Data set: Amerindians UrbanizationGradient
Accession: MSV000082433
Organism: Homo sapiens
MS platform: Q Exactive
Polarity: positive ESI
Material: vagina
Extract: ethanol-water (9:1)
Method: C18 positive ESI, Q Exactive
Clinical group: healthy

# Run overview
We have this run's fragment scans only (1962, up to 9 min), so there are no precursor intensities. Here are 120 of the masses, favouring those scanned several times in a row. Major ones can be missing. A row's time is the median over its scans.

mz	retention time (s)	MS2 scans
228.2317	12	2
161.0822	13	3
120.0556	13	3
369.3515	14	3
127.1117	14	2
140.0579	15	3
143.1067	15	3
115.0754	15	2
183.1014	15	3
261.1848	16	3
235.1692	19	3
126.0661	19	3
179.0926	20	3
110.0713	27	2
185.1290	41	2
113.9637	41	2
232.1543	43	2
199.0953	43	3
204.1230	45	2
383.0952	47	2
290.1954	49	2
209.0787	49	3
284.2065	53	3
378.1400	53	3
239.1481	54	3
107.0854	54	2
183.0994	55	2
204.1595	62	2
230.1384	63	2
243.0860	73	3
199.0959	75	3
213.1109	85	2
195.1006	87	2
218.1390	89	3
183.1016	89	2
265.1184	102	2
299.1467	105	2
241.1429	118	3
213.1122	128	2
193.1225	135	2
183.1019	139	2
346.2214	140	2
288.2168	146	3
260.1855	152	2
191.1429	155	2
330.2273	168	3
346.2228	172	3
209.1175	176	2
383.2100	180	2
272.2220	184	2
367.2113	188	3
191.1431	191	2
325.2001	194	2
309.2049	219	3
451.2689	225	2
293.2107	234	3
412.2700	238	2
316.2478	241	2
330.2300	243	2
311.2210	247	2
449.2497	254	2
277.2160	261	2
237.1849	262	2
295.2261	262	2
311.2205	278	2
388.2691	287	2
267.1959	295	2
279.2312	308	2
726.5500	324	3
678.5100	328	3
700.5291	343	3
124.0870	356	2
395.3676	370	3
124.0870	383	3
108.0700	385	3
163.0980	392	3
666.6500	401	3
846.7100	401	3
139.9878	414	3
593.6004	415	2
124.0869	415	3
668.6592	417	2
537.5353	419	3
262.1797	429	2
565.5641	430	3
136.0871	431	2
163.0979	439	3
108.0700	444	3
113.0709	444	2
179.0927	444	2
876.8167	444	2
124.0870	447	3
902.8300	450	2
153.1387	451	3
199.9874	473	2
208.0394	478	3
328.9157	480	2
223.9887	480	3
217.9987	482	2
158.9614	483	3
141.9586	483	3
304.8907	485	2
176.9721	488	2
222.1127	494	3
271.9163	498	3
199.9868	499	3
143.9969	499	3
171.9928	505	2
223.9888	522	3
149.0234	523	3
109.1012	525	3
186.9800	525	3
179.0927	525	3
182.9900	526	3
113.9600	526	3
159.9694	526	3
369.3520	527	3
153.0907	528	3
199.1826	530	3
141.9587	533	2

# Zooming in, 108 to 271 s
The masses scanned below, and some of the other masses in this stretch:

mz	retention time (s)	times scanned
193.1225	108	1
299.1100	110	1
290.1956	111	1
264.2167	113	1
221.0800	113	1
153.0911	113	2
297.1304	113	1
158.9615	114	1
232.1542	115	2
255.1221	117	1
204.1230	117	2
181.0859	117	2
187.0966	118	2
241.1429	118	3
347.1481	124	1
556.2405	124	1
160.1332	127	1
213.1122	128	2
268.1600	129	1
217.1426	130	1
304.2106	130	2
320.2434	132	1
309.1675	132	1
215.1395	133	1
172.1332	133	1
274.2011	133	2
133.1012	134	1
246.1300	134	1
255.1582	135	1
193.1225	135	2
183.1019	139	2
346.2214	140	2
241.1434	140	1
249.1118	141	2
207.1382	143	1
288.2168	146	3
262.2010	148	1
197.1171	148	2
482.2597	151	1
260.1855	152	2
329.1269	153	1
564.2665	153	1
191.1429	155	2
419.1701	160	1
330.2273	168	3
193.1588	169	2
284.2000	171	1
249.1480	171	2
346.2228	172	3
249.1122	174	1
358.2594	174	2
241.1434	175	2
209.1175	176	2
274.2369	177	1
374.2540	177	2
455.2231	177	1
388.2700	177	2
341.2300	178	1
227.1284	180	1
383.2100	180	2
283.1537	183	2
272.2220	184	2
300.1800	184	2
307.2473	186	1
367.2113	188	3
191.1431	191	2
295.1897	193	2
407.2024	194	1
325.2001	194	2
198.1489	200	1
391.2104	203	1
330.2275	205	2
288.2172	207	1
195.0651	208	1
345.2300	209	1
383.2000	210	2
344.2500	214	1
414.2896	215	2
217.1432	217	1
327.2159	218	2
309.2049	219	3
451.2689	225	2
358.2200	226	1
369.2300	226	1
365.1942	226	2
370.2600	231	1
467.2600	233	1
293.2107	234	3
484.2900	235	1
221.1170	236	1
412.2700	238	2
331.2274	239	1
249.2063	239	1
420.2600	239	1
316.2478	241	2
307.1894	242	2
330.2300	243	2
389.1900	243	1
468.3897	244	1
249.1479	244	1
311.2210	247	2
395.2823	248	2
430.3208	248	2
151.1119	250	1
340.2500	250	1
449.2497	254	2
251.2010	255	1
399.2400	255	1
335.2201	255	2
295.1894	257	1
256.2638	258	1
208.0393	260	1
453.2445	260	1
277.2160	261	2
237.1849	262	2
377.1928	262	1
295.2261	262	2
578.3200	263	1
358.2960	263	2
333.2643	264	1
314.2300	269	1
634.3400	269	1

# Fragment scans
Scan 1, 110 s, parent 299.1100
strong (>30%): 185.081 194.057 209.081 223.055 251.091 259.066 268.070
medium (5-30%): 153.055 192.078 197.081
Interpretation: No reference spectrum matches. No confident formula.

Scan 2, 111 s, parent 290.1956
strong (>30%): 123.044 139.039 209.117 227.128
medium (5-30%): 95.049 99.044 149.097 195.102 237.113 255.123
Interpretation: Tentative composition C14H28NO5+. A better scan would help confirm this. Confidence 0.77.
Assigned peaks: m/z 95.049 C6H7O+; m/z 99.044 C5H7O2+; m/z 123.044 C7H7O2+; m/z 139.039 C7H7O3+; m/z 149.097 C10H13O+; m/z 195.102 C11H15O3+; m/z 209.117 C12H17O3+; m/z 227.128 C12H19O4+

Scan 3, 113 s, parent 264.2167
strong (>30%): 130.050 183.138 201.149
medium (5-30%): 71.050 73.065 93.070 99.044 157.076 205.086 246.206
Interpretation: Tentative composition C13H30NO4+. Confidence 0.81.
Assigned peaks: m/z 71.050 C4H7O+; m/z 73.065 C4H9O+; m/z 93.070 C7H9+; m/z 99.044 C5H7O2+; m/z 183.138 C11H19O2+; m/z 201.149 C11H21O3+; m/z 246.206 C13H28NO3+ (H2O lost)

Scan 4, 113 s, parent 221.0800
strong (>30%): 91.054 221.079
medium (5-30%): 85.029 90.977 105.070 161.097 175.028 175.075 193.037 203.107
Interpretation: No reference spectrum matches. No confident formula. Neutral losses: CH2O2 to 175.075. Small ions: 105.070 C8H9+, 91.054 C7H7+, 85.029 C4H5O2+.

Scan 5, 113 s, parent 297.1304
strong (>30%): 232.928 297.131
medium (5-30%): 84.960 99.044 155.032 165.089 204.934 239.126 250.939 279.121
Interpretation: Likely formula C13H22O6 ([M+Na]+, ion C13H22NaO6+).

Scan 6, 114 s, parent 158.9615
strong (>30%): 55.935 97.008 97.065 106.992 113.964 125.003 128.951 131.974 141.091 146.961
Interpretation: Likely salt cluster ion. Confidence 0.97.

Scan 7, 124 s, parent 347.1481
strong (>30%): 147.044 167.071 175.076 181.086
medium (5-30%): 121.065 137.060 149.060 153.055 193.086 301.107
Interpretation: The ion is C19H23O6+. Confidence 1.00.
Assigned peaks: m/z 121.065 C8H9O+; m/z 137.060 C8H9O2+; m/z 147.044 C9H7O2+; m/z 149.060 C9H9O2+; m/z 153.055 C8H9O3+; m/z 167.071 C9H11O3+; m/z 175.076 C11H11O2+; m/z 181.086 C10H13O3+; m/z 193.086 C11H13O3+; m/z 301.107 C17H17O5+ (C2H6O lost)

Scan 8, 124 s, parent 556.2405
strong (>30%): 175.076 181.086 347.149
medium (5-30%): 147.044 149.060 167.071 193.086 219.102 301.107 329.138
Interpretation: Likely formula C26H34O12 ([M+NH4]+, ion C26H38NO12+). Confidence 0.99. Class: 2-arylbenzofuran flavonoids.
Assigned peaks: m/z 147.044 C9H7O2+; m/z 149.060 C9H9O2+; m/z 167.071 C9H11O3+; m/z 175.076 C11H11O2+; m/z 181.086 C10H13O3+; m/z 193.086 C11H13O3+; m/z 219.102 C13H15O3+; m/z 301.107 C17H17O5+; m/z 329.138 C19H21O5+; m/z 347.149 C19H23O6+

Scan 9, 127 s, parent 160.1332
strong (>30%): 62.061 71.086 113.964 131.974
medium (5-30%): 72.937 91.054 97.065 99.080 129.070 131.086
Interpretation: The ion is C8H18NO2+. Some main peaks are unassigned, so the spectrum may be mixed.

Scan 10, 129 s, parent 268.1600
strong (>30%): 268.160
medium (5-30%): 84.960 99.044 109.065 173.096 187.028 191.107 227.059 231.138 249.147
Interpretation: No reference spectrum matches. No confident formula.

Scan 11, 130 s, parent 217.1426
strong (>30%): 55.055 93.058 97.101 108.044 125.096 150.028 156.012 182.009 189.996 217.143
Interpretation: The ion is C11H21O4+. A better scan would help confirm this. Some main peaks are unassigned, so the spectrum may be mixed.

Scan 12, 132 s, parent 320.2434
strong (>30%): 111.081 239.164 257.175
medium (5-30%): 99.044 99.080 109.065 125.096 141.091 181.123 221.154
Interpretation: Likely formula C16H30O5 ([M+NH4]+, ion C16H34NO5+). Confidence 0.88.
Assigned peaks: m/z 99.044 C5H7O2+; m/z 99.080 C6H11O+; m/z 109.065 C7H9O+; m/z 111.081 C7H11O+; m/z 141.091 C8H13O2+; m/z 221.154 C14H21O2+; m/z 239.164 C14H23O3+; m/z 257.175 C14H25O4+

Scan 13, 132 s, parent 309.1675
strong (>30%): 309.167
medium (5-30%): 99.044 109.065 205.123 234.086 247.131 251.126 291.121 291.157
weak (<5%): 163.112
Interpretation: Likely formula C15H26O5 ([M+Na]+, ion C15H26NaO5+). Confidence 0.84.
Assigned peaks: m/z 99.044 C5H7O2+; m/z 109.065 C7H9O+; m/z 163.112 C11H15O+; m/z 205.123 C13H17O2+; m/z 247.131 C13H20NaO3+ (C2H6O2 lost); m/z 251.126 C12H20NaO4+ (C3H6O lost); m/z 291.157 C15H24NaO4+ (H2O lost); m/z 309.167 C15H26NaO5+ (precursor)

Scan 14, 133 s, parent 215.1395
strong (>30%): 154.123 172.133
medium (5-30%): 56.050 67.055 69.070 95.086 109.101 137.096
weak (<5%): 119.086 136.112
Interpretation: Likely Dethiobiotin, CC1NC(=O)NC1CCCCCC(=O)O (C10H18N2O3, [M+H]+). Confidence 0.78.
Possible structures for C10H18N2O3 [M+H]+ (probability): Dethiobiotin, CC1NC(=O)NC1CCCCCC(=O)O (0.78); something else (0.22)
Assigned peaks: m/z 56.050 C3H6N+; m/z 67.055 C5H7+; m/z 69.070 C5H9+; m/z 95.086 C7H11+; m/z 109.101 C8H13+; m/z 119.086 C9H11+; m/z 137.096 C9H13O+ (CH6N2O2 lost); m/z 154.123 C9H16NO+ (CH3NO2 lost); m/z 172.133 C9H18NO2+ (HNCO lost)

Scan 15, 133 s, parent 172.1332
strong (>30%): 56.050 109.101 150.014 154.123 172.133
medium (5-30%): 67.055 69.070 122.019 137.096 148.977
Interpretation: Likely formula C9H17NO2 ([M+H]+, ion C9H18NO2+). Confidence 0.79.
Assigned peaks: m/z 56.050 C3H6N+; m/z 67.055 C5H7+; m/z 69.070 C5H9+; m/z 109.101 C8H13+ (CH5NO2 lost); m/z 137.096 C9H13O+ (H2O + NH3 lost); m/z 154.123 C9H16NO+ (H2O lost); m/z 172.133 C9H18NO2+ (precursor)

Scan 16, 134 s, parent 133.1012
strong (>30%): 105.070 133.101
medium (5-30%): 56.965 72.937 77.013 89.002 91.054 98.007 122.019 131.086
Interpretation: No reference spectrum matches. No confident formula. Neutral losses: C2H4 to 105.070, C3H6 to 91.054. Small ions: 131.086 C10H11+, 105.070 C8H9+, 91.054 C7H7+.

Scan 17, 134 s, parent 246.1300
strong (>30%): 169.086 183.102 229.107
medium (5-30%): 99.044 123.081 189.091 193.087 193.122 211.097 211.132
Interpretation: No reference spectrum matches. No confident formula.

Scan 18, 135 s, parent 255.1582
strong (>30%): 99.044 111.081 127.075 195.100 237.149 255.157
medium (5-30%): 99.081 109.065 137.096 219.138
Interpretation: Likely formula C14H22O4 ([M+H]+, ion C14H23O4+). Confidence 0.74.
Assigned peaks: m/z 99.044 C5H7O2+; m/z 99.081 C6H11O+; m/z 109.065 C7H9O+; m/z 111.081 C7H11O+; m/z 127.075 C7H11O2+; m/z 137.096 C9H13O+; m/z 219.138 C14H19O2+ (2 H2O lost); m/z 237.149 C14H21O3+ (H2O lost); m/z 255.157 C14H23O4+ (precursor)

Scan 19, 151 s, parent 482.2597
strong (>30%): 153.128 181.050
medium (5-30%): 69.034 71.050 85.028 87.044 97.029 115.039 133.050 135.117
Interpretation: Likely formula C21H36O11 ([M+NH4]+, ion C21H40NO11+). Confidence 0.99.
Possible structures for C21H36O11 [M+NH4]+ (probability): C=CC1(C)CCC(C(C)(C)OC2OC(COC3OCC(O)(CO)C3O)C(O)C(O)C2O)O1 (0.13); CC1(C)C2CCC(O)(COC3OC(COC4OCC(O)(CO)C4O)C(O)C(O)C3O)C1C2 (0.04); CC1(C)OC2(C)CCC1CC2OC1OC(COC2OCC(O)(CO)C2O)C(O)C(O)C1O (0.04); Linalool oxide D 3-[apiosyl-(1->6)-glucoside], C=CC1(C)CCC(OC2OC(COC3OCC(O)(CO)C3O)C(O)C(O)C2O)C(C)(C)O1 (0.04); something else (0.75)
Assigned peaks: m/z 69.034 C4H5O+; m/z 71.050 C4H7O+; m/z 85.028 C4H5O2+; m/z 87.044 C4H7O2+; m/z 97.029 C5H5O2+; m/z 115.039 C5H7O3+; m/z 133.050 C5H9O4+; m/z 135.117 C10H15+; m/z 153.128 C10H17O+; m/z 181.050 C9H9O4+

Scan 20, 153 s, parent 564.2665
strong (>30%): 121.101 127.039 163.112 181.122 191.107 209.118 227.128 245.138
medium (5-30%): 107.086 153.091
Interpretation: Likely formula C25H38O13 ([M+NH4]+, ion C25H42NO13+). Confidence 0.87.
Assigned peaks: m/z 107.086 C8H11+; m/z 127.039 C6H7O3+; m/z 153.091 C9H13O2+; m/z 163.112 C11H15O+; m/z 181.122 C11H17O2+; m/z 191.107 C12H15O2+; m/z 209.118 C12H17O3+; m/z 227.128 C12H19O4+; m/z 245.138 C12H21O5+

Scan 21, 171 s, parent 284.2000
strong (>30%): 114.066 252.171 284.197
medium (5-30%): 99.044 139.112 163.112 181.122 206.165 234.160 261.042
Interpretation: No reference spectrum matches. No confident formula. Small ions: 163.112 C11H15O+.

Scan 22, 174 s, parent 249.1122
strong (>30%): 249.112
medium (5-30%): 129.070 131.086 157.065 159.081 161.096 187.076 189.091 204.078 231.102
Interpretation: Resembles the [M+H-H2O]+ spectrum of 1-[3-hydroxy-2-(2-hydroxypropan-2-yl)-2,3-dihydro-1-benzofuran-5-yl]ethanone (CC(=O)c1ccc2c(c1)C(O)C(C(C)(C)O)O2, m/z 219.1016); the precursor differs by +CH2O. Ion formula C14H17O4+. The formula is firmer than the structure.
Assigned peaks: m/z 129.070 C10H9+; m/z 131.086 C10H11+; m/z 157.065 C11H9O+ (C3H8O3 lost); m/z 159.081 C11H11O+ (C3H6O3 lost); m/z 161.096 C11H13O+ (C3H4O3 lost); m/z 187.076 C12H11O2+ (C2H6O2 lost); m/z 189.091 C12H13O2+ (C2H4O2 lost); m/z 204.078 C12H12O3+•; m/z 231.102 C14H15O3+ (H2O lost); m/z 249.112 C14H17O4+ (precursor)

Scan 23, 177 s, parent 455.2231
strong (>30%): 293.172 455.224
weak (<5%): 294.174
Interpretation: Likely formula C21H36O9 ([M+Na]+, ion C21H36NaO9+). A better scan would help confirm this. Confidence 0.75.
Possible structures for C21H36O9 [M+Na]+ (probability): Glucosyl (2E,6E,10x)-10,11-dihydroxy-2,6-farnesadienoate, CC(=CC(=O)OC1OC(CO)C(O)C(O)C1O)CCC=C(C)CCC(O)C(C)(C)O (0.12); something else (0.88)
Assigned peaks: m/z 293.172 C15H26NaO4+; m/z 455.224 C21H36NaO9+ (precursor)

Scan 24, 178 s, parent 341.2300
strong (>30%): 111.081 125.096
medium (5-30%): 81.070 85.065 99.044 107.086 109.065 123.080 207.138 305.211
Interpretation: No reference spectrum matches. Tentative formulas, best first: C17H34NaO5+ 0.35. Small ions: 111.081 C7H11O+, 107.086 C8H11+, 99.044 C5H7O2+, 85.065 C5H9O+, 81.070 C6H9+.

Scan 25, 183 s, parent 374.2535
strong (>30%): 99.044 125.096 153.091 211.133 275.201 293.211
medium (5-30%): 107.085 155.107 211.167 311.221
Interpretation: Likely formula C19H32O6 ([M+NH4]+, ion C19H36NO6+). Confidence 0.91.
Assigned peaks: m/z 99.044 C5H7O2+; m/z 107.085 C8H11+; m/z 153.091 C9H13O2+; m/z 155.107 C9H15O2+; m/z 211.133 C12H19O3+; m/z 275.201 C18H27O2+; m/z 293.211 C18H29O3+; m/z 311.221 C18H31O4+ (CH5NO2 lost)

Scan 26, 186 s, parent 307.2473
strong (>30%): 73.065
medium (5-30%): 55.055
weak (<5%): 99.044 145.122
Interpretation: Tentative composition C16H35O5+. A better scan would help confirm this. Confidence 0.89.
Possible structures for C16H34O5 [M+H]+ (probability): 4-[4-[4-(4-hydroxybutoxy)butoxy]butoxy]butan-1-ol, OCCCCOCCCCOCCCCOCCCCO (0.10); something else (0.90)
Assigned peaks: m/z 55.055 C4H7+; m/z 73.065 C4H9O+

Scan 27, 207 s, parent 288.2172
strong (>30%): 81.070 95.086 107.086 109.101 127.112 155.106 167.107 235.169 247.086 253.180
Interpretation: Likely formula C15H26O4 ([M+NH4]+, ion C15H30NO4+). Confidence 0.96.
Assigned peaks: m/z 81.070 C6H9+; m/z 95.086 C7H11+; m/z 107.086 C8H11+; m/z 109.101 C8H13+; m/z 127.112 C8H15O+; m/z 155.106 C9H15O2+; m/z 235.169 C15H23O2+ (2 H2O + NH3 lost); m/z 253.180 C15H25O3+ (H2O + NH3 lost)

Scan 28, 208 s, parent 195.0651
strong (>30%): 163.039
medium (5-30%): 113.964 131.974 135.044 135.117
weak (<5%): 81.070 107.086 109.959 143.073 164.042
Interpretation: Likely formula C10H10O4 ([M+H]+, ion C10H11O4+). Confidence 0.98.
Assigned peaks: m/z 135.044 C8H7O2+ (C2H4O2 lost); m/z 163.039 C9H7O3+ (CH4O lost)

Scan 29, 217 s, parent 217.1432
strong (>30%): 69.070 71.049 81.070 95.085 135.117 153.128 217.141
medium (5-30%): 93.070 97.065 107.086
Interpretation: Level 3: related to the [M+H]+ ion of Brassylic acid, O=C(O)CCCCCCCCCCCC(=O)O, with -C2H4 (-28.0313 Da). Formula C11H20O4, [M+H]+. The link is tentative.
Assigned peaks: m/z 69.070 C5H9+; m/z 71.049 C4H7O+; m/z 81.070 C6H9+; m/z 93.070 C7H9+; m/z 95.085 C7H11+; m/z 97.065 C6H9O+; m/z 107.086 C8H11+; m/z 135.117 C10H15+; m/z 153.128 C10H17O+ (CH2O2 + H2O lost); m/z 217.141 C11H21O4+ (precursor)

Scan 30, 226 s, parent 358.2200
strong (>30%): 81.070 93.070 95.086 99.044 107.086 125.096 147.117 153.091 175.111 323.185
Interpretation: Likely formula C18H28O6 ([M+NH4]+, ion C18H32NO6+). Confidence 0.94.
Assigned peaks: m/z 81.070 C6H9+; m/z 93.070 C7H9+; m/z 95.086 C7H11+; m/z 99.044 C5H7O2+; m/z 107.086 C8H11+; m/z 147.117 C11H15+; m/z 153.091 C9H13O2+; m/z 175.111 C12H15O+; m/z 323.185 C18H27O5+ (H2O + NH3 lost)

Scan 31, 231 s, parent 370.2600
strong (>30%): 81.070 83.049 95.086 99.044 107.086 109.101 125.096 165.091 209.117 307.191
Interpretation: Likely formula C20H32O5 ([M+NH4]+, ion C20H36NO5+). Confidence 0.93.
Assigned peaks: m/z 81.070 C6H9+; m/z 83.049 C5H7O+; m/z 95.086 C7H11+; m/z 99.044 C5H7O2+; m/z 107.086 C8H11+; m/z 109.101 C8H13+; m/z 165.091 C10H13O2+; m/z 209.117 C12H17O3+; m/z 307.191 C18H27O4+

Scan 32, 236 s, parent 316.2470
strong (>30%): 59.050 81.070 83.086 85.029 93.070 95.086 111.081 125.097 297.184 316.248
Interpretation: Likely formula C17H30O4 ([M+NH4]+, ion C17H34NO4+). Confidence 0.90.
Assigned peaks: m/z 59.050 C3H7O+; m/z 81.070 C6H9+; m/z 83.086 C6H11+; m/z 85.029 C4H5O2+; m/z 93.070 C7H9+; m/z 95.086 C7H11+; m/z 111.081 C7H11O+; m/z 316.248 C17H34NO4+ (precursor)

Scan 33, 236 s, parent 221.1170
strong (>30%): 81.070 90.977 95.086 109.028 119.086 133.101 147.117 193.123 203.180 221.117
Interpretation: The ion is C13H17O3+. Confidence 1.00.
Possible structures for C13H18O4 [M+H-H2O]+ (probability): 8-(5-formylfuran-2-yl)octanoic acid, O=Cc1ccc(CCCCCCCC(=O)O)o1 (0.37); something else (0.63)
Assigned peaks: m/z 81.070 C6H9+; m/z 95.086 C7H11+; m/z 109.028 C6H5O2+; m/z 119.086 C9H11+; m/z 133.101 C10H13+ (C3H4O3 lost); m/z 147.117 C11H15+ (C2H2O3 lost); m/z 193.123 C12H17O2+ (CO lost); m/z 221.117 C13H17O3+ (precursor)

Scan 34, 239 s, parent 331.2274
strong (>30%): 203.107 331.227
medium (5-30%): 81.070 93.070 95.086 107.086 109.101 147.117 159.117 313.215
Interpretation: The ion is C21H31O3+. Confidence 1.00.
Assigned peaks: m/z 81.070 C6H9+; m/z 93.070 C7H9+; m/z 95.086 C7H11+; m/z 107.086 C8H11+; m/z 109.101 C8H13+; m/z 147.117 C11H15+; m/z 159.117 C12H15+; m/z 203.107 C13H15O2+; m/z 313.215 C21H29O2+ (H2O lost); m/z 331.227 C21H31O3+ (precursor)

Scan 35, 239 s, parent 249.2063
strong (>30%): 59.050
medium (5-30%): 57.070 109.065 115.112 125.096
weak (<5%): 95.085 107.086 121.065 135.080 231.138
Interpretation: Likely formula C13H28O4 ([M+H]+, ion C13H29O4+). Confidence 0.99. Class: Organooxygen compounds.
Assigned peaks: m/z 57.070 C4H9+; m/z 59.050 C3H7O+; m/z 109.065 C7H9O+; m/z 115.112 C7H15O+

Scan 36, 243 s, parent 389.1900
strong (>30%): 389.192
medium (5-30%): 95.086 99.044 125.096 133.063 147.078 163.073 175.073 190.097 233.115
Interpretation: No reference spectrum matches. No confident formula. Small ions: 95.086 C7H11+.

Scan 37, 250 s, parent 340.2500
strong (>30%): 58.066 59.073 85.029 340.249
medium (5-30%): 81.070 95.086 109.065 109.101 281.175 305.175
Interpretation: Level 3: CAR 12:2 | C19H33NO4 | [M+H]+. Double-bond position and branching are not determined.
Assigned peaks: m/z 58.066 C3H8N+; m/z 81.070 C6H9+; m/z 85.029 C4H5O2+; m/z 95.086 C7H11+; m/z 109.065 C7H9O+; m/z 109.101 C8H13+; m/z 281.175 C16H25O4+ (C3H9N lost); m/z 340.249 C19H34NO4+ (precursor)

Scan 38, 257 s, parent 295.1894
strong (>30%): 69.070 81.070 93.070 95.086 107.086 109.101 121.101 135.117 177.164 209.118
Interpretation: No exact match. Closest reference: 1-methyl-4-(6-methylhept-5-en-2-yl)-2,3-dioxabicyclo[2.2.2]oct-5-ene, CC(C)=CCCC(C)C12C=CC(C)(CC1)OO2 ([M+H]+ 237.1849), shifted by +58.0055 (+C2H2O2). That gives C17H26O4 ([M+H]+). The formula is firmer than the structure.
Assigned peaks: m/z 69.070 C5H9+; m/z 81.070 C6H9+; m/z 93.070 C7H9+; m/z 95.086 C7H11+; m/z 107.086 C8H11+; m/z 109.101 C8H13+; m/z 135.117 C10H15+; m/z 177.164 C13H21+; m/z 209.118 C12H17O3+ (C5H10O lost)

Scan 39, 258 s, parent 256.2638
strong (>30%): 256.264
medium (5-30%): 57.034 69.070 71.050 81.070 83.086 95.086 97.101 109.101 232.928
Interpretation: The ion is C16H34NO+. Confidence 0.92.
Assigned peaks: m/z 57.034 C3H5O+; m/z 69.070 C5H9+; m/z 71.050 C4H7O+; m/z 81.070 C6H9+; m/z 83.086 C6H11+; m/z 95.086 C7H11+; m/z 97.101 C7H13+; m/z 109.101 C8H13+; m/z 256.264 C16H34NO+ (precursor)

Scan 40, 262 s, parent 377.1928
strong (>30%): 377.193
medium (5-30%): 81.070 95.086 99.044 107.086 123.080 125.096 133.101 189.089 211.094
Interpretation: The ion is C19H30NaO6+. Another ion of the same compound would help confirm this. Confidence 0.92.
Assigned peaks: m/z 81.070 C6H9+; m/z 95.086 C7H11+; m/z 99.044 C5H7O2+; m/z 107.086 C8H11+; m/z 133.101 C10H13+; m/z 189.089 C10H14NaO2+; m/z 211.094 C9H16NaO4+; m/z 377.193 C19H30NaO6+ (precursor)

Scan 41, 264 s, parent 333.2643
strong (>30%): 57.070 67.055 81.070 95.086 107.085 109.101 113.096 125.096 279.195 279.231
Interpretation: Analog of FA 18:1;O2; mass difference +18.0106, +H2O. That gives C18H37O5+. The link is tentative.
Assigned peaks: m/z 57.070 C4H9+; m/z 67.055 C5H7+; m/z 81.070 C6H9+; m/z 95.086 C7H11+; m/z 107.085 C8H11+; m/z 109.101 C8H13+; m/z 113.096 C7H13O+; m/z 279.231 C18H31O2+ (3 H2O lost)

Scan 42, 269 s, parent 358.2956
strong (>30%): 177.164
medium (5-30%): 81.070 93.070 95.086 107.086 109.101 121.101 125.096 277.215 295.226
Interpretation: Tentative composition C20H40NO4+. Confidence 0.78.
Assigned peaks: m/z 81.070 C6H9+; m/z 93.070 C7H9+; m/z 95.086 C7H11+; m/z 107.086 C8H11+; m/z 109.101 C8H13+; m/z 177.164 C13H21+; m/z 277.215 C18H29O2+; m/z 295.226 C18H31O3+

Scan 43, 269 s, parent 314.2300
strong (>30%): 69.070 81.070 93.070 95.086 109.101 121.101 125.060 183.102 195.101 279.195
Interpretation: Tentative composition C17H32NO4+. Confidence 0.71.
Assigned peaks: m/z 69.070 C5H9+; m/z 81.070 C6H9+; m/z 93.070 C7H9+; m/z 95.086 C7H11+; m/z 109.101 C8H13+; m/z 125.060 C7H9O2+; m/z 183.102 C10H15O3+; m/z 279.195 C17H27O3+ (H2O + NH3 lost)

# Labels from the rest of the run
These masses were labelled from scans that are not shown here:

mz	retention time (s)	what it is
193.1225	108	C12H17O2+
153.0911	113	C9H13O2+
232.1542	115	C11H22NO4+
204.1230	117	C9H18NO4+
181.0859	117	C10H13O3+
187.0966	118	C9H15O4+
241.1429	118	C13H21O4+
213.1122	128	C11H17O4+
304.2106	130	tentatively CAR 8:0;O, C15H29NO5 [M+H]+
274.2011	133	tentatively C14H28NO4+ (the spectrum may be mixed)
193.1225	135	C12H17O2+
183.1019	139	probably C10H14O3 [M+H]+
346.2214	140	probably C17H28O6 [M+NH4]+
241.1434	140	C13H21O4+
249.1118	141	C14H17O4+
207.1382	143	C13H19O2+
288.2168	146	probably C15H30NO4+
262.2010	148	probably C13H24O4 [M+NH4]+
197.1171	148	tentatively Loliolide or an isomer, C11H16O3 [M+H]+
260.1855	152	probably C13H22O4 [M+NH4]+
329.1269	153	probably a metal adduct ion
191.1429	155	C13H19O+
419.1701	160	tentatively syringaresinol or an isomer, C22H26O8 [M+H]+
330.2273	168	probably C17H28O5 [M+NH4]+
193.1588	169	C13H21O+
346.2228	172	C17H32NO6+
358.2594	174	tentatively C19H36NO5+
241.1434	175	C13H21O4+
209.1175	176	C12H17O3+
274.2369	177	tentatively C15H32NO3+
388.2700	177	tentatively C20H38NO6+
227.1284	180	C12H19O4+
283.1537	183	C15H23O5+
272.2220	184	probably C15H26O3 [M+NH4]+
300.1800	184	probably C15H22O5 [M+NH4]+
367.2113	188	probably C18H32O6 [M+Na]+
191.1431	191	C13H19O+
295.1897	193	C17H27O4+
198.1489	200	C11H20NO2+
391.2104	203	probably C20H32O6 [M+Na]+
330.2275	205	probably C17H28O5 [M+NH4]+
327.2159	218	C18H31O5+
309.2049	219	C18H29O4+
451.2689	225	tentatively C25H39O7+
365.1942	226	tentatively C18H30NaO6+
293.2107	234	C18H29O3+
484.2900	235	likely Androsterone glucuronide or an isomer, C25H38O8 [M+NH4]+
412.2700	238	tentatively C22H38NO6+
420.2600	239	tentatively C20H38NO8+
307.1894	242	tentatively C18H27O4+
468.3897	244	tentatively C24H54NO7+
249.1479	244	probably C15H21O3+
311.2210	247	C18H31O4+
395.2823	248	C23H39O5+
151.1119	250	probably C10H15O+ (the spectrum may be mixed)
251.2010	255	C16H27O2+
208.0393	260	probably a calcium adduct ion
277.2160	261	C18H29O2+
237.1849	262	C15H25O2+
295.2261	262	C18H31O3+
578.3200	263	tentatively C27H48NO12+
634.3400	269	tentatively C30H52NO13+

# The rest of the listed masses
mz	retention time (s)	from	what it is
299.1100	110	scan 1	unassigned
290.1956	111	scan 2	tentatively C14H28NO5+
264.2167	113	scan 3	tentatively C13H30NO4+
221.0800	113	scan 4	unassigned
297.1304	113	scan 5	probably C13H22O6 [M+Na]+
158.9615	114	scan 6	probably a salt cluster ion
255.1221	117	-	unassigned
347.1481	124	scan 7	C19H23O6+
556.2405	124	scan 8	probably C26H34O12 [M+NH4]+
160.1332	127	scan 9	probably C8H18NO2+ (the spectrum may be mixed)
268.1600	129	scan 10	unassigned
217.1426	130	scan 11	probably C11H21O4+ (the spectrum may be mixed)
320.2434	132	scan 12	probably C16H30O5 [M+NH4]+
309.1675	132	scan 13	probably C15H26O5 [M+Na]+
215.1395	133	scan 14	likely Dethiobiotin, C10H18N2O3 [M+H]+
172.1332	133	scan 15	probably C9H17NO2 [M+H]+
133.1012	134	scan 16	unassigned
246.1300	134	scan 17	unassigned
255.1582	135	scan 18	probably C14H22O4 [M+H]+
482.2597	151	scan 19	probably C21H36O11 [M+NH4]+
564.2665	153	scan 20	probably C25H38O13 [M+NH4]+
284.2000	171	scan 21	unassigned
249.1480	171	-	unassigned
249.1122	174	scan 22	C14H17O4+
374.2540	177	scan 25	probably C19H32O6 [M+NH4]+
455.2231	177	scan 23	probably C21H36O9 [M+Na]+
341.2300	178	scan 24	unassigned
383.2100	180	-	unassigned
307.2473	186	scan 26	tentatively C16H35O5+
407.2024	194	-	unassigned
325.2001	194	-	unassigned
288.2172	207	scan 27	probably C15H26O4 [M+NH4]+
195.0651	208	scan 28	probably C10H10O4 [M+H]+
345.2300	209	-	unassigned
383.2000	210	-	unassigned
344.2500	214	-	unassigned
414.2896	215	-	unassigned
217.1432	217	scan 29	probably C11H20O4 [M+H]+
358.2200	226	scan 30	probably C18H28O6 [M+NH4]+
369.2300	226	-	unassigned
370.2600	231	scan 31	probably C20H32O5 [M+NH4]+
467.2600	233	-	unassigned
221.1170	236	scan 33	C13H17O3+
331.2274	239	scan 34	C21H31O3+
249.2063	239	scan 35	probably C13H28O4 [M+H]+
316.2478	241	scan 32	probably C17H30O4 [M+NH4]+
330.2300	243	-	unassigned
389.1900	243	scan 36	unassigned
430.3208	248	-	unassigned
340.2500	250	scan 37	CAR 12:2, C19H33NO4 [M+H]+
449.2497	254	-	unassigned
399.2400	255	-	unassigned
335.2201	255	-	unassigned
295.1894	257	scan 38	probably C17H26O4 [M+H]+
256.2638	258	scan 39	C16H34NO+
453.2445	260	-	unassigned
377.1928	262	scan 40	probably C19H30NaO6+
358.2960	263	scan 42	tentatively C20H40NO4+
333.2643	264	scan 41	C18H37O5+
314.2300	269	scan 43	tentatively C17H32NO4+